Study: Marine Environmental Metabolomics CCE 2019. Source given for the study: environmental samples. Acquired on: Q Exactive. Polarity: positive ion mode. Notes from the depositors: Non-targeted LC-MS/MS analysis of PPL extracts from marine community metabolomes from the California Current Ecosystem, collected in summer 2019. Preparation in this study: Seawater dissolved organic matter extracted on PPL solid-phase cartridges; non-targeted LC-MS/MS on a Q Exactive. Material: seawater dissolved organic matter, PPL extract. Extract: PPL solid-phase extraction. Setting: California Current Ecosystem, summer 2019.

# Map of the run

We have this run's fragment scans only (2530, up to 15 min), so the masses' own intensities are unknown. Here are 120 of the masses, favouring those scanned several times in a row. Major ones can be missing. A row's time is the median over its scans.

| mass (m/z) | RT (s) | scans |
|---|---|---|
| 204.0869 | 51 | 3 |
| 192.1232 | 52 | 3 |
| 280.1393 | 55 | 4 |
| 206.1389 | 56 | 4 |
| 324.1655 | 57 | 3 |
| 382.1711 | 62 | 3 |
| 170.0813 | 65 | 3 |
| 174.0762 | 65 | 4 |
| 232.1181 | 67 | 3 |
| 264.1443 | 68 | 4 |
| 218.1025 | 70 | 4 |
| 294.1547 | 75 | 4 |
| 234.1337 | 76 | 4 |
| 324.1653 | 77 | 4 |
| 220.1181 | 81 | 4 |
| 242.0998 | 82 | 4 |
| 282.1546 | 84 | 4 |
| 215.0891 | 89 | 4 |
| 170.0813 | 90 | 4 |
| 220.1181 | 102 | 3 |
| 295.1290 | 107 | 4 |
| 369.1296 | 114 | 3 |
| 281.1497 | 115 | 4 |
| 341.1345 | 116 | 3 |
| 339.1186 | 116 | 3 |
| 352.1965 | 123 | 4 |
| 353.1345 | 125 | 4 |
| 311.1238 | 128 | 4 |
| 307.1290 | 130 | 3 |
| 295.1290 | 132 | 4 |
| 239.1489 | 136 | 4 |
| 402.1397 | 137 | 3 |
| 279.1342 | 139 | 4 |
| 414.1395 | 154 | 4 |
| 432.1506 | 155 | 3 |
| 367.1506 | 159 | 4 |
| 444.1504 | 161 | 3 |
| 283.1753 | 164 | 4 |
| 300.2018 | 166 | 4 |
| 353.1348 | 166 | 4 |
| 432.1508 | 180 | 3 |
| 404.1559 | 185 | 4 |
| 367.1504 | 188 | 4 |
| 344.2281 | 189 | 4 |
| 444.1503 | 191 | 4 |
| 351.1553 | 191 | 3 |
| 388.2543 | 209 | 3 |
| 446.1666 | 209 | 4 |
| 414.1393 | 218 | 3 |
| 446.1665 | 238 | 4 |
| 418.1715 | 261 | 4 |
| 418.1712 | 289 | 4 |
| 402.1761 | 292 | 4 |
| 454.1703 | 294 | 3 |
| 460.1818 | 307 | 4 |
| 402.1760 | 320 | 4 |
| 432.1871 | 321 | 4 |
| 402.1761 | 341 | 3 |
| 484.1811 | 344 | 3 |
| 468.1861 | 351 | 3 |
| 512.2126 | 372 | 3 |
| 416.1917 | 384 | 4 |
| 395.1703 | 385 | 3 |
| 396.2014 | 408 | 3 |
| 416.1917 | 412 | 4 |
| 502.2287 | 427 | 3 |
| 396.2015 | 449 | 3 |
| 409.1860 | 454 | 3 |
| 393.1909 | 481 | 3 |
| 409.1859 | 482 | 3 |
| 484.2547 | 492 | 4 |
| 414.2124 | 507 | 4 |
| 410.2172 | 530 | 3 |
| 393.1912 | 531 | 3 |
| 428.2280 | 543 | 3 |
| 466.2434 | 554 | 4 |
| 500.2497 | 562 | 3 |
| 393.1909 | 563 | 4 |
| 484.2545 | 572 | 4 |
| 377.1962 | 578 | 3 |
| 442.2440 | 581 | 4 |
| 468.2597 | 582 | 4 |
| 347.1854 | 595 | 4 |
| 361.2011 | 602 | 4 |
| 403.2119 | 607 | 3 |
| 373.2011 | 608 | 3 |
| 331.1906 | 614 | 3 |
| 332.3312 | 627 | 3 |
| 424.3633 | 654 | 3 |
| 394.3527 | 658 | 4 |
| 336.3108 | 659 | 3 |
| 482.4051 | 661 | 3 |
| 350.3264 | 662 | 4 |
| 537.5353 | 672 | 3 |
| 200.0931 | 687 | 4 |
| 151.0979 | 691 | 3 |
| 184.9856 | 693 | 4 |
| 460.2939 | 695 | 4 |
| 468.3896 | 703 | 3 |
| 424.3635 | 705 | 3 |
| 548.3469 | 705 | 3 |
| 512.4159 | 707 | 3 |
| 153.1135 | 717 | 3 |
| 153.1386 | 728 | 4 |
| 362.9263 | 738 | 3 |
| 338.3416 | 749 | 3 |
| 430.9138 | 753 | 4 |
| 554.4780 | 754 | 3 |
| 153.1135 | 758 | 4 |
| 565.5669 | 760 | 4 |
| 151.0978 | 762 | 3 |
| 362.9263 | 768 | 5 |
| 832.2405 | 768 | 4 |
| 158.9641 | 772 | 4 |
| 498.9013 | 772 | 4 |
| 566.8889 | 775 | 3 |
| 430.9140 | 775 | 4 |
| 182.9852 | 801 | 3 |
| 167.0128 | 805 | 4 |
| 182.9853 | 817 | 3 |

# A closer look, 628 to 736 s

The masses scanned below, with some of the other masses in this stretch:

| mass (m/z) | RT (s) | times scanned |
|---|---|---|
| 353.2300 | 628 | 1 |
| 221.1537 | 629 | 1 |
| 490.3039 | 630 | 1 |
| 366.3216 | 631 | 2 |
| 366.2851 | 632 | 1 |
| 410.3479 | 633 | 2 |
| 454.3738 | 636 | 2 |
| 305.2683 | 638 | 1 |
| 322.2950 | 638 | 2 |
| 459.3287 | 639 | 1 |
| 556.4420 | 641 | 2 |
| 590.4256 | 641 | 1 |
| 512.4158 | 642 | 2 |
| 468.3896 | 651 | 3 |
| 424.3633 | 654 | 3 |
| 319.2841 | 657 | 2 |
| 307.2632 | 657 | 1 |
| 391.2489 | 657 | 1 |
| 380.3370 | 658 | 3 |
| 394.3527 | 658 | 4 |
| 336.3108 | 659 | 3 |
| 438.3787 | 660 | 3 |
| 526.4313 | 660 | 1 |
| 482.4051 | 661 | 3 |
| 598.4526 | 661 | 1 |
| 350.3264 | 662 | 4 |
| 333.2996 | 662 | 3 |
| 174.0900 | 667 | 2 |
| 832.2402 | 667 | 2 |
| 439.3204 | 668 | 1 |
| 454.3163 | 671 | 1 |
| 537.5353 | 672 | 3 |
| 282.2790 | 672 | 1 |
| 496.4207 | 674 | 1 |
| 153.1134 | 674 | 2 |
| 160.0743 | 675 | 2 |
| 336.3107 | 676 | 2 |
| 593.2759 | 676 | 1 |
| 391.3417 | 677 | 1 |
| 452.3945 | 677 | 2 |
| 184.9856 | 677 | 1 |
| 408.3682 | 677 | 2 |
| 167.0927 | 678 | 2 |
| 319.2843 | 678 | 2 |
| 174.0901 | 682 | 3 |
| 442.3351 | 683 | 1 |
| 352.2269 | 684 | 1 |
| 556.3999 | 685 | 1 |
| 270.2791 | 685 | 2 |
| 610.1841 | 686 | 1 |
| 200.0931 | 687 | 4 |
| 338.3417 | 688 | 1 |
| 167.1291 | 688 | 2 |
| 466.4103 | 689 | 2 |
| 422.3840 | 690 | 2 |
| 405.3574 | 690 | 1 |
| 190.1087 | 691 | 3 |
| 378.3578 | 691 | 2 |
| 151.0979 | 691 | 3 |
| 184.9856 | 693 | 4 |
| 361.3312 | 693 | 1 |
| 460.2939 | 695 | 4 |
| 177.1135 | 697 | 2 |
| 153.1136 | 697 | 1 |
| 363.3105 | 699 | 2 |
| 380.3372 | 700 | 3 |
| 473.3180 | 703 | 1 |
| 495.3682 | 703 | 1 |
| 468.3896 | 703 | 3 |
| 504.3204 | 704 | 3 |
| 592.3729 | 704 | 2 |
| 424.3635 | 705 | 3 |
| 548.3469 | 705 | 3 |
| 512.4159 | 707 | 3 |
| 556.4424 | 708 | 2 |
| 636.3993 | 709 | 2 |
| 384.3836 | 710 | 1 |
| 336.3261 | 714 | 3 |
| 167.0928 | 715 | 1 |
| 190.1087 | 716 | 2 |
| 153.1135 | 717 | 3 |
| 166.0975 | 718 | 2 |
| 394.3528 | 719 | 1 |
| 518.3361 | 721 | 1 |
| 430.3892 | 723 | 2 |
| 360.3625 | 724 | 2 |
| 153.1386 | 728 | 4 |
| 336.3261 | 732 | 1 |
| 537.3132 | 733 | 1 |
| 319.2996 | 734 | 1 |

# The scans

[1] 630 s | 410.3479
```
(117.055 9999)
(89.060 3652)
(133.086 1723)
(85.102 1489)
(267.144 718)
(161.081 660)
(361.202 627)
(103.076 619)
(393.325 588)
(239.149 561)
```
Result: Likely formula C21H44O6 ([M+NH4]+, ion C21H48NO6+). Likely class: Organooxygen compounds.
Assigned peaks: 85.102: C6H13+; 103.076: C5H11O2+; 117.055: C5H9O3+; 161.081: C7H13O4+; 239.149: C10H23O6+

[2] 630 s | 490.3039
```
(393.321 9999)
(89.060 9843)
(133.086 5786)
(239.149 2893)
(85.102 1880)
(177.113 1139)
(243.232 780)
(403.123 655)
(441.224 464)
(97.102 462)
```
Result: Likely formula C21H44O9S ([M+NH4]+, ion C21H48NO9S+). Likely class: Organic sulfuric acids and derivatives.
Candidates for C21H44O9S [M+NH4]+, with the chance of each: CCCCCCCCCCCOCCOCCOCCOCCOCCOS(=O)(=O)O (in silico): 0.19; other: 0.81
Assigned peaks: 85.102: C6H13+; 89.060: C4H9O2+; 97.102: C7H13+; 133.086: C6H13O3+; 177.113: C8H17O4+; 239.149: C10H23O6+; 243.232: C15H31O2+; 393.321: C21H45O6+ (loss of H3NO3S)

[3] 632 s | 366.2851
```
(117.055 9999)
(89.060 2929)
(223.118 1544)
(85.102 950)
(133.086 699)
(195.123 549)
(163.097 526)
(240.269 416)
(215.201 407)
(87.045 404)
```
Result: Likely formula C18H36O6 ([M+NH4]+, ion C18H40NO6+). Likely class: Carboxylic acids and derivatives.
Assigned peaks: 85.102: C6H13+; 87.045: C4H7O2+; 89.060: C4H9O2+; 117.055: C5H9O3+; 133.086: C6H13O3+; 163.097: C7H15O4+; 195.123: C8H19O5+; 215.201: C13H27O2+; 223.118: C9H19O6+; 240.269: C16H34N+

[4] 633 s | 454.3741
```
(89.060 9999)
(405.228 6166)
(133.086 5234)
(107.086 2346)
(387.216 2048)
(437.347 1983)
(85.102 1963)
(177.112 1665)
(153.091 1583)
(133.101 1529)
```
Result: Tentatively CCCCCCCCCCCOCCOCCOCCOCCOCCOCCO or a related isomer (C23H48O7, [M+NH4]+). Likely class: Organooxygen compounds. A better scan would help confirm this.
Assigned peaks: 85.102: C6H13+; 89.060: C4H9O2+; 107.086: C8H11+; 133.086: C6H13O3+; 133.101: C10H13+; 153.091: C9H13O2+; 177.112: C8H17O4+

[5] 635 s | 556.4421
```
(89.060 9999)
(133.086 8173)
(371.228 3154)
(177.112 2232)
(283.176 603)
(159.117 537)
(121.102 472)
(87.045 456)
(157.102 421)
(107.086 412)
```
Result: [M+NH4]+ of C28H58O9; probably Octaethylene glycol monododecyl ether, CCCCCCCCCCCCOCCOCCOCCOCCOCCOCCOCCOCCO or a near isomer. Likely class: Organooxygen compounds.
Assigned peaks: 87.045: C4H7O2+; 89.060: C4H9O2+; 107.086: C8H11+; 121.102: C9H13+; 133.086: C6H13O3+; 157.102: C12H13+; 159.117: C12H15+; 177.112: C8H17O4+; 283.176: C12H27O7+; 371.228: C16H35O9+

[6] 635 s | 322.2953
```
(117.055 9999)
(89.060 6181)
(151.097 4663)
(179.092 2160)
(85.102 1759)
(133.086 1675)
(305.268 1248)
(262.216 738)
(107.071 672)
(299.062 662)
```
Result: Tentatively 2-[2-(2-undecoxyethoxy)ethoxy]ethanol, CCCCCCCCCCCOCCOCCOCCO or a related isomer (C17H36O4, [M+NH4]+). Likely class: Organooxygen compounds.
Candidates for C17H36O4 [M+NH4]+, with the chance of each: 2-[2-(2-undecoxyethoxy)ethoxy]ethanol, CCCCCCCCCCCOCCOCCOCCO: 0.35; other: 0.65
Assigned peaks: 85.102: C6H13+; 107.071: C4H11O3+; 117.055: C5H9O3+; 151.097: C6H15O4+

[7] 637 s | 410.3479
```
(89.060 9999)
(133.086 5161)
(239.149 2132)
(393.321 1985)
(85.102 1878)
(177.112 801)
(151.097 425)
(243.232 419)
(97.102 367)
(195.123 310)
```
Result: Tentatively 2-[2-[2-[2-(2-undecoxyethoxy)ethoxy]ethoxy]ethoxy]ethanol, CCCCCCCCCCCOCCOCCOCCOCCOCCO or a related isomer (C21H44O6, [M+NH4]+). Likely class: Organooxygen compounds.
Assigned peaks: 85.102: C6H13+; 151.097: C6H15O4+; 239.149: C10H23O6+; 393.321: C21H45O6+ (loss of NH3)

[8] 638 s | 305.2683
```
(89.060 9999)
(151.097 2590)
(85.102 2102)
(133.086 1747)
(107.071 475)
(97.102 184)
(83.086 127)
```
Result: Comes out with scan 6, and the two masses fit one molecule, C17H36O4, as [M+NH4]+ there and [M+H]+ here. Tentatively 2-[2-(2-undecoxyethoxy)ethoxy]ethanol, CCCCCCCCCCCOCCOCCOCCO or a related isomer (C17H36O4, [M+H]+). Likely class: Organooxygen compounds.
Assigned peaks: 85.102: C6H13+; 107.071: C4H11O3+; 151.097: C6H15O4+

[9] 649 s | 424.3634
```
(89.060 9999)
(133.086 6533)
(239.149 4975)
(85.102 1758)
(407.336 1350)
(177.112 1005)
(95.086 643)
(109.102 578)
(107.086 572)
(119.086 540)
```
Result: [M+NH4]+ of C22H46O6; probably Laureth-5, CCCCCCCCCCCCOCCOCCOCCOCCOCCO or a near isomer. Likely class: Organooxygen compounds.
Assigned peaks: 85.102: C6H13+; 95.086: C7H11+; 107.086: C8H11+; 109.102: C8H13+; 119.086: C9H11+; 239.149: C10H23O6+

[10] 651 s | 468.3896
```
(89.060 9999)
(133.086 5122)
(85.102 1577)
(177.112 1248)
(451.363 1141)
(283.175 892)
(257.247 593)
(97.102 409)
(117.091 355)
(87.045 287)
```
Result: Likely formula C24H50O7 ([M+NH4]+, ion C24H54NO7+). Likely class: Organooxygen compounds.
Candidates for C24H50O7 [M+NH4]+, with the chance of each: Hexaethylene glycol monododecyl ether, CCCCCCCCCCCCOCCOCCOCCOCCOCCOCCO: 0.38; CCCCCCCCCCC(C)OCCOCCOCCOCCOCCOCCO (in silico): 0.05; other: 0.57
Assigned peaks: 85.102: C6H13+; 97.102: C7H13+

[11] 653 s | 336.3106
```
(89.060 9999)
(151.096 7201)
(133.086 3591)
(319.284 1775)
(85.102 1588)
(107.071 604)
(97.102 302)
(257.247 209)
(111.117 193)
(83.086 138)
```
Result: [M+NH4]+ of C18H38O4; probably Triethylene Glycol Monododecyl Ether, CCCCCCCCCCCCOCCOCCOCCO or a near isomer. Likely class: Organooxygen compounds.
Assigned peaks: 85.102: C6H13+; 107.071: C4H11O3+; 151.096: C6H15O4+

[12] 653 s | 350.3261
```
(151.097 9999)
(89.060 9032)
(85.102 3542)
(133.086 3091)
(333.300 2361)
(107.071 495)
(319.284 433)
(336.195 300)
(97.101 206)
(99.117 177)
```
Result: Tentatively 2-[2-(2-tridecoxyethoxy)ethoxy]ethanol, CCCCCCCCCCCCCOCCOCCOCCO or a related isomer (C19H40O4, [M+NH4]+). Likely class: Organooxygen compounds.
Assigned peaks: 85.102: C6H13+; 107.071: C4H11O3+; 151.097: C6H15O4+; 333.300: C19H41O4+ (loss of NH3)

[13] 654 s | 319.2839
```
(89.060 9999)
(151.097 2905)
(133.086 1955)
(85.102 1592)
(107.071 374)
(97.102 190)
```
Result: Elutes with scan 11, and the two masses fit one molecule, C18H38O4, as [M+NH4]+ there and [M+H]+ here. C18H38O4, seen as [M+H]+. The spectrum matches Triethylene Glycol Monododecyl Ether, C(CO)OCCOCCOCCCCCCCCCCCC (MSI level 2). Branching and double-bond position are not determined by this spectrum.
Assigned peaks: 85.102: C6H13+; 97.102: C7H13+; 107.071: C4H11O3+; 151.097: C6H15O4+

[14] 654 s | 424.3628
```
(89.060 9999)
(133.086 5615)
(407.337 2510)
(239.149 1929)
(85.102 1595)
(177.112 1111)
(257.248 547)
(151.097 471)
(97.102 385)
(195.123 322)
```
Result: [M+NH4]+ of C22H46O6; probably Laureth-5, CCCCCCCCCCCCOCCOCCOCCOCCOCCO or a near isomer. Likely class: Organooxygen compounds.
Assigned peaks: 85.102: C6H13+; 151.097: C6H15O4+; 239.149: C10H23O6+; 407.337: C22H47O6+ (loss of NH3)

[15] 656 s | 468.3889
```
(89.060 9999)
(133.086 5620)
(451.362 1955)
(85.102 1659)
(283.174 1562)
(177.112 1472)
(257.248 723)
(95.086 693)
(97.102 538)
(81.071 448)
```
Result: Likely formula C24H50O7 ([M+NH4]+, ion C24H54NO7+). Likely class: Organooxygen compounds.
Candidates for C24H50O7 [M+NH4]+, with the chance of each: Hexaethylene glycol monododecyl ether, CCCCCCCCCCCCOCCOCCOCCOCCOCCOCCO: 0.38; CCCCCCCCCCC(C)OCCOCCOCCOCCOCCOCCO (in silico): 0.05; other: 0.57
Assigned peaks: 81.071: C6H9+; 85.102: C6H13+; 95.086: C7H11+; 97.102: C7H13+; 257.248: C16H33O2+

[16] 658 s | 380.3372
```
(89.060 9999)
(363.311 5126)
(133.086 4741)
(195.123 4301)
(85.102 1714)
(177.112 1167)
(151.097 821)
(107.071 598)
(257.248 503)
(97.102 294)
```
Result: [M+NH4]+ of C20H42O5; probably 3,6,9,12-Tetraoxatetracosan-1-ol, CCCCCCCCCCCCOCCOCCOCCOCCO or a near isomer. Likely class: Organooxygen compounds.
Assigned peaks: 85.102: C6H13+; 107.071: C4H11O3+; 151.097: C6H15O4+; 195.123: C8H19O5+; 363.311: C20H43O5+ (loss of NH3)

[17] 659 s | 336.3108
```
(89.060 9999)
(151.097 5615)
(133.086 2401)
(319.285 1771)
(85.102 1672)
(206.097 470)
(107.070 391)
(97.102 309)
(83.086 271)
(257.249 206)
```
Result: [M+NH4]+ of C18H38O4; probably Triethylene Glycol Monododecyl Ether, CCCCCCCCCCCCOCCOCCOCCO or a near isomer. Likely class: Organooxygen compounds.
Assigned peaks: 85.102: C6H13+; 151.097: C6H15O4+; 319.285: C18H39O4+ (loss of NH3)

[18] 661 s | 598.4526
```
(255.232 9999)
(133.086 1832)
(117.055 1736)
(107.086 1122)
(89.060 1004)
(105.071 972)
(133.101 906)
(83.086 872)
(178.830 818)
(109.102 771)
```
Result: Likely formula C30H60O10 ([M+NH4]+, ion C30H64NO10+).
Candidates for C30H60O10 [M+NH4]+, with the chance of each: CCCCCCCCCCCCCC(=O)OCCOCCOCCOCCOCCOCCOCCOCCO: 0.27; other: 0.73
Assigned peaks: 83.086: C6H11+; 89.060: C4H9O2+; 105.071: C8H9+; 107.086: C8H11+; 109.102: C8H13+; 117.055: C5H9O3+; 133.086: C6H13O3+; 133.101: C10H13+; 255.232: C16H31O2+

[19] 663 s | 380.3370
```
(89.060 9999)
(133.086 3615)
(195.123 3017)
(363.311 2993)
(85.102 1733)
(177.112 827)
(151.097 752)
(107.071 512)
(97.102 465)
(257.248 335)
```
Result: [M+NH4]+ of C20H42O5; probably 3,6,9,12-Tetraoxatetracosan-1-ol, CCCCCCCCCCCCOCCOCCOCCOCCO or a near isomer. Likely class: Organooxygen compounds.
Assigned peaks: 85.102: C6H13+; 97.102: C7H13+; 107.071: C4H11O3+; 151.097: C6H15O4+; 195.123: C8H19O5+; 363.311: C20H43O5+ (loss of NH3)

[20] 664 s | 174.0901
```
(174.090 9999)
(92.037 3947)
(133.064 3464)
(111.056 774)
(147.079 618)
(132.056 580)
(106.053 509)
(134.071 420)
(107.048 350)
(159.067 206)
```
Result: Precursor loses HCN to 147.079. Low-mass fragments fit 159.067 C8H7N4+, 134.071 C7H8N3+, 132.056 C7H6N3+. No confident formula. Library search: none.

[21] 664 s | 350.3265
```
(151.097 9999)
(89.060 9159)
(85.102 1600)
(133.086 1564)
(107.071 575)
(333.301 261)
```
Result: Tentatively 2-[2-(2-tridecoxyethoxy)ethoxy]ethanol, CCCCCCCCCCCCCOCCOCCOCCO or a related isomer (C19H40O4, [M+NH4]+). Likely class: Organooxygen compounds.
Assigned peaks: 85.102: C6H13+; 107.071: C4H11O3+; 151.097: C6H15O4+

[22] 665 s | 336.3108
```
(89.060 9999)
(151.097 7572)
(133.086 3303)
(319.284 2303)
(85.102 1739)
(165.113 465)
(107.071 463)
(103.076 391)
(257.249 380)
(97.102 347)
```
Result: [M+NH4]+ of C18H38O4; probably Triethylene Glycol Monododecyl Ether, CCCCCCCCCCCCOCCOCCOCCO or a near isomer. Likely class: Organooxygen compounds.
Assigned peaks: 85.102: C6H13+; 107.071: C4H11O3+; 151.097: C6H15O4+; 165.113: C7H17O4+

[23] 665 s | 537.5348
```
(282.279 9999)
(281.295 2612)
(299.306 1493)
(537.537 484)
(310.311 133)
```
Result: [M+H]+ of C34H68N2O2; probably N-[2-(hexadecanoylamino)ethyl]hexadecanamide, CCCCCCCCCCCCCCCC(=O)NCCNC(=O)CCCCCCCCCCCCCCC or a near isomer. Likely class: Fatty Acyls.
Assigned peaks: 281.295: C18H37N2+; 282.279: C18H36NO+; 537.537: C34H69N2O2+ precursor

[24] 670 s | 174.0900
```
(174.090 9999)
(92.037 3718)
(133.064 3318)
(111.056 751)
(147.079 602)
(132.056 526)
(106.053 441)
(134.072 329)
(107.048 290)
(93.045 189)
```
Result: Precursor loses HCN to 147.079. Low-mass fragments fit 134.072 C7H8N3+, 132.056 C7H6N3+. No confident formula. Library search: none.

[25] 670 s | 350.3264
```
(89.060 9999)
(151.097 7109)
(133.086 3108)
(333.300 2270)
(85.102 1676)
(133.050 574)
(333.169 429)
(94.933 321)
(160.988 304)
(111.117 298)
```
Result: Tentatively 2-[2-(2-tridecoxyethoxy)ethoxy]ethanol, CCCCCCCCCCCCCOCCOCCOCCO or a related isomer (C19H40O4, [M+NH4]+). Likely class: Organooxygen compounds.
Assigned peaks: 85.102: C6H13+; 151.097: C6H15O4+; 333.300: C19H41O4+ (loss of NH3)

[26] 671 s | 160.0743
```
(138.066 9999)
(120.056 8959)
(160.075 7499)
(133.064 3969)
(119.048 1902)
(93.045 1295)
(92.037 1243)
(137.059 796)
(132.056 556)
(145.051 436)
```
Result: Precursor loses HCN to 133.064. Low-mass fragments fit 132.056 C7H6N3+, 120.056 C6H6N3+, 93.045 C5H5N2+. No confident formula. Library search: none.

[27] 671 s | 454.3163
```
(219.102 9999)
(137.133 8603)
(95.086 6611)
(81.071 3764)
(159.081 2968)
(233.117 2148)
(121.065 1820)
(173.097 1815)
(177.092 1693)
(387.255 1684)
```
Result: Likely formula C25H40O6 ([M+NH4]+, ion C25H44NO6+).
Assigned peaks: 81.071: C6H9+; 95.086: C7H11+; 121.065: C8H9O+; 137.133: C10H17+; 159.081: C11H11O+; 173.097: C12H13O+; 177.092: C11H13O2+; 219.102: C13H15O3+; 233.117: C14H17O3+; 387.255: C24H35O4+

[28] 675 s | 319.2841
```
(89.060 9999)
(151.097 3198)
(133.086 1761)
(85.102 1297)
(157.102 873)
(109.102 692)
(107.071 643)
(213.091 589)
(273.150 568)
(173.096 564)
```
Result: [M+H]+ of C18H38O4; probably Triethylene Glycol Monododecyl Ether, CCCCCCCCCCCCOCCOCCOCCO or a near isomer. Likely class: Organooxygen compounds.
Assigned peaks: 85.102: C6H13+; 107.071: C4H11O3+; 109.102: C8H13+; 151.097: C6H15O4+

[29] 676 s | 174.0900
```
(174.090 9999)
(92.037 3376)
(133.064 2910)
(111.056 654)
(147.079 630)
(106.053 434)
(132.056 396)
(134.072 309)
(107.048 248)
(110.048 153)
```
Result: Precursor loses HCN to 147.079. Low-mass fragments fit 134.072 C7H8N3+, 132.056 C7H6N3+. No confident formula. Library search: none.

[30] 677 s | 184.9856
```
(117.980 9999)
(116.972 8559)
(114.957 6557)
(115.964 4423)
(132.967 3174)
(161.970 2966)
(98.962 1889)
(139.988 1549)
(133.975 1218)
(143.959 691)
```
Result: Reads as inorganic or metal-containing ion.

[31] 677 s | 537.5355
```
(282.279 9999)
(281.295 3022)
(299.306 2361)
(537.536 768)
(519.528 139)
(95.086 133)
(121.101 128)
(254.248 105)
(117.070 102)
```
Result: The ion is C34H69N2O2+.

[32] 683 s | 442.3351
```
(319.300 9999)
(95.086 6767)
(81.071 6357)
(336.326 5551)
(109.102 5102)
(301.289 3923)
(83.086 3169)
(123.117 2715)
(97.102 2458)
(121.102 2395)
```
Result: C25H48NO3S+ fits the precursor's mass; [M+H]+ of C25H47NO3S. Structure not assigned.
Assigned peaks: 81.071: C6H9+; 83.086: C6H11+; 95.086: C7H11+; 97.102: C7H13+; 109.102: C8H13+; 121.102: C9H13+; 123.117: C9H15+; 301.289: C22H37+; 319.300: C22H39O+; 336.326: C22H42NO+

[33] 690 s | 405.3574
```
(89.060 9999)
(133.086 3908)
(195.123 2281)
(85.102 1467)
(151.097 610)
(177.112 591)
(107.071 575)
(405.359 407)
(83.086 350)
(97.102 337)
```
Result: The ion is C23H49O5+. Likely class: Organooxygen compounds.
Assigned peaks: 85.102: C6H13+; 107.071: C4H11O3+; 151.097: C6H15O4+; 195.123: C8H19O5+; 405.359: C23H49O5+ precursor

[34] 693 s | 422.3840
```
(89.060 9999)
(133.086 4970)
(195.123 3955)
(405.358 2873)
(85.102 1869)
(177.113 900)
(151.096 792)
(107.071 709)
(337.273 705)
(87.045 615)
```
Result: Tentatively 2-[2-[2-(2-pentadecoxyethoxy)ethoxy]ethoxy]ethanol, CCCCCCCCCCCCCCCOCCOCCOCCOCCO or a related isomer (C23H48O5, [M+NH4]+). Likely class: Organooxygen compounds.
Assigned peaks: 85.102: C6H13+; 87.045: C4H7O2+; 107.071: C4H11O3+; 151.096: C6H15O4+; 195.123: C8H19O5+; 405.358: C23H49O5+ (loss of NH3)

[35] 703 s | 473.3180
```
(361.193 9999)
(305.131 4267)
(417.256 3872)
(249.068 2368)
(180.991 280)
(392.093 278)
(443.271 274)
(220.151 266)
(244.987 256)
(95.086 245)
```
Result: Likely formula C29H45O3P ([M+H]+, ion C29H46O3P+). Likely class: Benzene and substituted derivatives.
Candidates for C29H45O3P [M+H]+, with the chance of each: CC(C)(C)c1ccc(OP(C)(=O)Oc2ccc(C(C)(C)C)cc2C(C)(C)C)c(C(C)(C)C)c1: 0.25; bis(2,4-ditert-butylphenyl) methyl phosphite, COP(Oc1ccc(C(C)(C)C)cc1C(C)(C)C)Oc1ccc(C(C)(C)C)cc1C(C)(C)C: 0.14; Cc1cc(C(C)(C)C)c(OP(O)Oc2ccc(C(C)(C)C)cc2C(C)(C)C)c(C(C)(C)C)c1: 0.11; other: 0.50
Assigned peaks: 249.068: C13H14O3P+; 305.131: C17H22O3P+; 361.193: C21H30O3P+; 417.256: C25H38O3P+ (loss of C4H8)

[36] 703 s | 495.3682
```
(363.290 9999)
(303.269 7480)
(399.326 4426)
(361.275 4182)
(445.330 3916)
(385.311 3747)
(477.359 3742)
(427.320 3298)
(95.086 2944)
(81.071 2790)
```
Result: Likely formula C29H50O6 ([M+H]+, ion C29H51O6+).
Assigned peaks: 81.071: C6H9+; 95.086: C7H11+; 303.269: C21H35O+; 361.275: C23H37O3+; 363.290: C23H39O3+; 385.311: C26H41O2+; 477.359: C29H49O5+ (loss of H2O)

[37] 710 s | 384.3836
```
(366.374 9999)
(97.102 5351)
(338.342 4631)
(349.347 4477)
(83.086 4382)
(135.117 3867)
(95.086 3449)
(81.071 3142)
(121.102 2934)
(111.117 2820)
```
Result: The ion is C24H50NO2+. Likely class: Fatty Acyls.
Assigned peaks: 81.071: C6H9+; 83.086: C6H11+; 95.086: C7H11+; 97.102: C7H13+; 111.117: C8H15+; 121.102: C9H13+; 135.117: C10H15+; 338.342: C22H44NO+ (loss of C2H6O); 349.347: C24H45O+ (loss of H2O + NH3); 366.374: C24H48NO+ (loss of H2O)

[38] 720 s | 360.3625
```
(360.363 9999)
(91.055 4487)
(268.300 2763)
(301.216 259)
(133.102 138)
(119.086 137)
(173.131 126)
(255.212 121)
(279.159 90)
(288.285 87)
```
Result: The ion is C25H46N+. Likely class: Benzene and substituted derivatives.
Assigned peaks: 91.055: C7H7+; 268.300: C18H38N+ (loss of C7H8); 360.363: C25H46N+ precursor

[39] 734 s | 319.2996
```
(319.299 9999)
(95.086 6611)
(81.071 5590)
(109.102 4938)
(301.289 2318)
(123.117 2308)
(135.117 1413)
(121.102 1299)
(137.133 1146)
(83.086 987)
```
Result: The ion is C22H39O+. Likely class: Fatty Acyls.
Assigned peaks: 81.071: C6H9+; 83.086: C6H11+; 95.086: C7H11+; 109.102: C8H13+; 121.102: C9H13+; 123.117: C9H15+; 135.117: C10H15+; 137.133: C10H17+; 319.299: C22H39O+ precursor

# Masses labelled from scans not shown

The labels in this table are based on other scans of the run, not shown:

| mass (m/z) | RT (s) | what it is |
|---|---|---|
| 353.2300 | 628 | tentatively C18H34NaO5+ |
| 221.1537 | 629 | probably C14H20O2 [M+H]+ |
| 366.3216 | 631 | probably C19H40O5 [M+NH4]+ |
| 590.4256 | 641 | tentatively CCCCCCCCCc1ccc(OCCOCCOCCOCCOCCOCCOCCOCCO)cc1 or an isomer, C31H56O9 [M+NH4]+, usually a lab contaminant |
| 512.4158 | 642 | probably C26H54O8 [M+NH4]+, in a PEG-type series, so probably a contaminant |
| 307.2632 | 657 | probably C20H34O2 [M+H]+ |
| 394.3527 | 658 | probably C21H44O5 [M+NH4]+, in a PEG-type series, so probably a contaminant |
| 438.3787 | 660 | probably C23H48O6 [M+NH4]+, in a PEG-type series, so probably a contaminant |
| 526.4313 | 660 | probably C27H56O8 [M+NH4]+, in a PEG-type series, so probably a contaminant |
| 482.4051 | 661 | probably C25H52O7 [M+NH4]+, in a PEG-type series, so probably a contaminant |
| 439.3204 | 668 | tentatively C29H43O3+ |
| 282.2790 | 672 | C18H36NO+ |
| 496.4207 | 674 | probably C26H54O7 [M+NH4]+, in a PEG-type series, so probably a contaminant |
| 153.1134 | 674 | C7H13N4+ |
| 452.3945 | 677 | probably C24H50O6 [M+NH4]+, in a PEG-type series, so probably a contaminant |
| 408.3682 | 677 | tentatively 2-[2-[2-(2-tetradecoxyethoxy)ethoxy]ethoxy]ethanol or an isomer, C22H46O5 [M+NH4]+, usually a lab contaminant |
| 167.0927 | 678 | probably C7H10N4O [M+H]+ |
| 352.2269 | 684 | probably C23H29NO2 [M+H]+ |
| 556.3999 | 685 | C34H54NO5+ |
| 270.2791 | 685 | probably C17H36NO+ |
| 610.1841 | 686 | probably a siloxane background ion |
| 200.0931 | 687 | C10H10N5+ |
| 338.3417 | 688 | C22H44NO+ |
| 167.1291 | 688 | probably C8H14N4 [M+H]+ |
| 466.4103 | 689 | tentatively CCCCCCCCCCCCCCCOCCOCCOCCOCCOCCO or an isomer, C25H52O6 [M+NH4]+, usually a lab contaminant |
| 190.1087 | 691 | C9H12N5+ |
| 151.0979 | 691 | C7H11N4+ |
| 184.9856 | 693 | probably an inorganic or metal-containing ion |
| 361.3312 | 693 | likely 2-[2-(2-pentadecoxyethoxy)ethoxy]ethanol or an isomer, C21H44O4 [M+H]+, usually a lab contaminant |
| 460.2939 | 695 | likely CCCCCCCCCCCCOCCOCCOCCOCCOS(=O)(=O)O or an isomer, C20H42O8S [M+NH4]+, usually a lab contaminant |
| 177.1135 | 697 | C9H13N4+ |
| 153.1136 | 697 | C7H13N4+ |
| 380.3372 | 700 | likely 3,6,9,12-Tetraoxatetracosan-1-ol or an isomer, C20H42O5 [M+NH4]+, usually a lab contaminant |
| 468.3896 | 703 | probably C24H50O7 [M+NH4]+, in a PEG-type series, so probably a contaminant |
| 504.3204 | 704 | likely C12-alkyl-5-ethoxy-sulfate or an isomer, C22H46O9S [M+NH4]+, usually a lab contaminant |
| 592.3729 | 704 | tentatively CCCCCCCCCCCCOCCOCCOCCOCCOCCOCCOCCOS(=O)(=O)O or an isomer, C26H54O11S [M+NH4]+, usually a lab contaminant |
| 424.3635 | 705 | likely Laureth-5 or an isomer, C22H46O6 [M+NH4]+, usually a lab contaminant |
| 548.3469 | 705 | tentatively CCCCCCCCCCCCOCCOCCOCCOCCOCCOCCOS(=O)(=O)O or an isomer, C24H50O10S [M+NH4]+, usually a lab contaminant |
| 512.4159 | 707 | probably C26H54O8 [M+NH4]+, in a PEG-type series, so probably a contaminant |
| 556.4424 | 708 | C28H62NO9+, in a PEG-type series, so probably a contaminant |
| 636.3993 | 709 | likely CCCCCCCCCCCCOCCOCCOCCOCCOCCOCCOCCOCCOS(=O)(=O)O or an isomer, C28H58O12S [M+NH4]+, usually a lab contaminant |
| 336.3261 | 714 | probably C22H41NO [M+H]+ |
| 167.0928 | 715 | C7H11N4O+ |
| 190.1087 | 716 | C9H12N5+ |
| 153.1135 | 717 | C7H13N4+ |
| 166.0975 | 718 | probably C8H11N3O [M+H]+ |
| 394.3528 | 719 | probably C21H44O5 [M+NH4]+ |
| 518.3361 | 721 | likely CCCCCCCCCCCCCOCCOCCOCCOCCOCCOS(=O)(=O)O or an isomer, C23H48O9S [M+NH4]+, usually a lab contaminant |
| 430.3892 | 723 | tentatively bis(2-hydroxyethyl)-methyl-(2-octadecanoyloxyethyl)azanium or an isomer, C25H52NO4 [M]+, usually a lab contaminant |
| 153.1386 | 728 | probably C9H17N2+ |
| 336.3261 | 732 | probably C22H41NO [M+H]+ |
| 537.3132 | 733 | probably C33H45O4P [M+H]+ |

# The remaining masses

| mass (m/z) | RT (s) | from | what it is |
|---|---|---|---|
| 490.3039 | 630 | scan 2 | probably C21H44O9S [M+NH4]+ |
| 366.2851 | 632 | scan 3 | probably C18H36O6 [M+NH4]+ |
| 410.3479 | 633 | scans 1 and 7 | tentatively 2-[2-[2-[2-(2-undecoxyethoxy)ethoxy]ethoxy]ethoxy]ethanol or an isomer, C21H44O6 [M+NH4]+, usually a lab contaminant |
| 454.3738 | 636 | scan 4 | tentatively CCCCCCCCCCCOCCOCCOCCOCCOCCOCCO or an isomer, C23H48O7 [M+NH4]+, usually a lab contaminant |
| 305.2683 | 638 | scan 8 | tentatively 2-[2-(2-undecoxyethoxy)ethoxy]ethanol or an isomer, C17H36O4 [M+H]+, usually a lab contaminant |
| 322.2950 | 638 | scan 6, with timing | probably [M+NH4]+ of the molecule that gives 305.2683 (tentatively 2-[2-(2-undecoxyethoxy)ethoxy]ethanol or an isomer), usually a lab contaminant |
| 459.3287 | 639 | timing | probably [M+Na]+ of the molecule that gives 454.3738 (tentatively CCCCCCCCCCCOCCOCCOCCOCCOCCOCCO or an isomer), usually a lab contaminant |
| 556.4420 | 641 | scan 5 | likely Octaethylene glycol monododecyl ether or an isomer, C28H58O9 [M+NH4]+, usually a lab contaminant |
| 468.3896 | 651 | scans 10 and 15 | probably C24H50O7 [M+NH4]+, in a PEG-type series, so probably a contaminant |
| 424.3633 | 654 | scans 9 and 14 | likely Laureth-5 or an isomer, C22H46O6 [M+NH4]+, usually a lab contaminant |
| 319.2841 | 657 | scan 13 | putatively Triethylene Glycol Monododecyl Ether or an isomer, C18H38O4 [M+H]+, usually a lab contaminant |
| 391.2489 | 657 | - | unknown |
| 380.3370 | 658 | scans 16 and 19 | likely 3,6,9,12-Tetraoxatetracosan-1-ol or an isomer, C20H42O5 [M+NH4]+, usually a lab contaminant |
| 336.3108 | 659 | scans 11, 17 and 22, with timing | probably [M+NH4]+ of the molecule that gives 319.2841 (putatively Triethylene Glycol Monododecyl Ether or an isomer), usually a lab contaminant |
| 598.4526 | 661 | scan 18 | probably C30H60O10 [M+NH4]+ |
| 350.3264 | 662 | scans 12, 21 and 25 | tentatively 2-[2-(2-tridecoxyethoxy)ethoxy]ethanol or an isomer, C19H40O4 [M+NH4]+, usually a lab contaminant |
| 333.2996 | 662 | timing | probably [M+H]+ of the molecule that gives 350.3264 (tentatively 2-[2-(2-tridecoxyethoxy)ethoxy]ethanol or an isomer), usually a lab contaminant |
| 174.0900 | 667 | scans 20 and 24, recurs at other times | unknown (perhaps background, or a peak's tail) |
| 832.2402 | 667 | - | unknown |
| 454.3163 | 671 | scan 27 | probably C25H40O6 [M+NH4]+ |
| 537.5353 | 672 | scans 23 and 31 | likely N-[2-(hexadecanoylamino)ethyl]hexadecanamide or an isomer, C34H68N2O2 [M+H]+, usually a lab contaminant |
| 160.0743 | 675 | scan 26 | unknown |
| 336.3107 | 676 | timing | probably [M+NH4]+ of the molecule that gives 319.2843 (likely Triethylene Glycol Monododecyl Ether or an isomer), usually a lab contaminant |
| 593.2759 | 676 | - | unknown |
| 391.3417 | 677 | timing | probably [M+H]+ of the molecule that gives 408.3682 (C22H46O5), usually a lab contaminant |
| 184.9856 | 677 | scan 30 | probably an inorganic or metal-containing ion |
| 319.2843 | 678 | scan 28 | likely Triethylene Glycol Monododecyl Ether or an isomer, C18H38O4 [M+H]+, usually a lab contaminant |
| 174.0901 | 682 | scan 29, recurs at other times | unknown (perhaps background, or a peak's tail) |
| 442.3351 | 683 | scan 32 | probably C25H47NO3S [M+H]+ |
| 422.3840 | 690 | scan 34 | tentatively 2-[2-[2-(2-pentadecoxyethoxy)ethoxy]ethoxy]ethanol or an isomer, C23H48O5 [M+NH4]+, usually a lab contaminant |
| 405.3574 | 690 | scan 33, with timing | probably [M+H]+ of the molecule that gives 422.3840 (C23H48O5), usually a lab contaminant |
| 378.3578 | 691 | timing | probably [M+NH4]+ of the molecule that gives 361.3312 (likely 2-[2-(2-pentadecoxyethoxy)ethoxy]ethanol or an isomer), usually a lab contaminant |
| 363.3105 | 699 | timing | probably [M+H]+ of the molecule that gives 380.3372 (likely 3,6,9,12-Tetraoxatetracosan-1-ol or an isomer), usually a lab contaminant |
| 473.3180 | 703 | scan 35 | probably C29H45O3P [M+H]+ |
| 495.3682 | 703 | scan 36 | probably C29H50O6 [M+H]+ |
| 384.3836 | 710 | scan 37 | C24H50NO2+ |
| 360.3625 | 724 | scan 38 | C25H46N+ |
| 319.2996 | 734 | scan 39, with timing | probably [M+H-NH3]+ of the molecule that gives 336.3261 (C22H41NO) |

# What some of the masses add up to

- At 636 s, 2 masses probably come from one molecule, tentatively CCCCCCCCCCCOCCOCCOCCOCCOCCOCCO or an isomer (C23H48O7), usually a lab contaminant: 454.3738 [M+NH4]+ and 459.3287 [M+Na]+.
- At 638 s, 2 masses probably come from one molecule, tentatively 2-[2-(2-undecoxyethoxy)ethoxy]ethanol or an isomer (C17H36O4), usually a lab contaminant: 305.2683 [M+H]+ and 322.2950 [M+NH4]+.
- At 657 s, 2 masses probably come from one molecule, putatively Triethylene Glycol Monododecyl Ether or an isomer (C18H38O4), usually a lab contaminant: 319.2841 [M+H]+ and 336.3108 [M+NH4]+.
- At 662 s, 2 masses probably come from one molecule, tentatively 2-[2-(2-tridecoxyethoxy)ethoxy]ethanol or an isomer (C19H40O4), usually a lab contaminant: 350.3264 [M+NH4]+ and 333.2996 [M+H]+.
- At 677 s, 2 masses probably come from one molecule, tentatively 2-[2-[2-(2-tetradecoxyethoxy)ethoxy]ethoxy]ethanol or an isomer (C22H46O5), usually a lab contaminant: 408.3682 [M+NH4]+ and 391.3417 [M+H]+.
- At 678 s, 2 masses probably come from one molecule, likely Triethylene Glycol Monododecyl Ether or an isomer (C18H38O4), usually a lab contaminant: 319.2843 [M+H]+ and 336.3107 [M+NH4]+.
- At 690 s, 2 masses probably come from one molecule, tentatively 2-[2-[2-(2-pentadecoxyethoxy)ethoxy]ethoxy]ethanol or an isomer (C23H48O5), usually a lab contaminant: 422.3840 [M+NH4]+ and 405.3574 [M+H]+.
- At 693 s, 2 masses probably come from one molecule, likely 2-[2-(2-pentadecoxyethoxy)ethoxy]ethanol or an isomer (C21H44O4), usually a lab contaminant: 361.3312 [M+H]+ and 378.3578 [M+NH4]+.
- At 700 s, 2 masses probably come from one molecule, likely 3,6,9,12-Tetraoxatetracosan-1-ol or an isomer (C20H42O5), usually a lab contaminant: 380.3372 [M+NH4]+ and 363.3105 [M+H]+.
- At 732 s, 2 masses probably come from one molecule, C22H41NO: 336.3261 [M+H]+ and 319.2996 [M+H-NH3]+.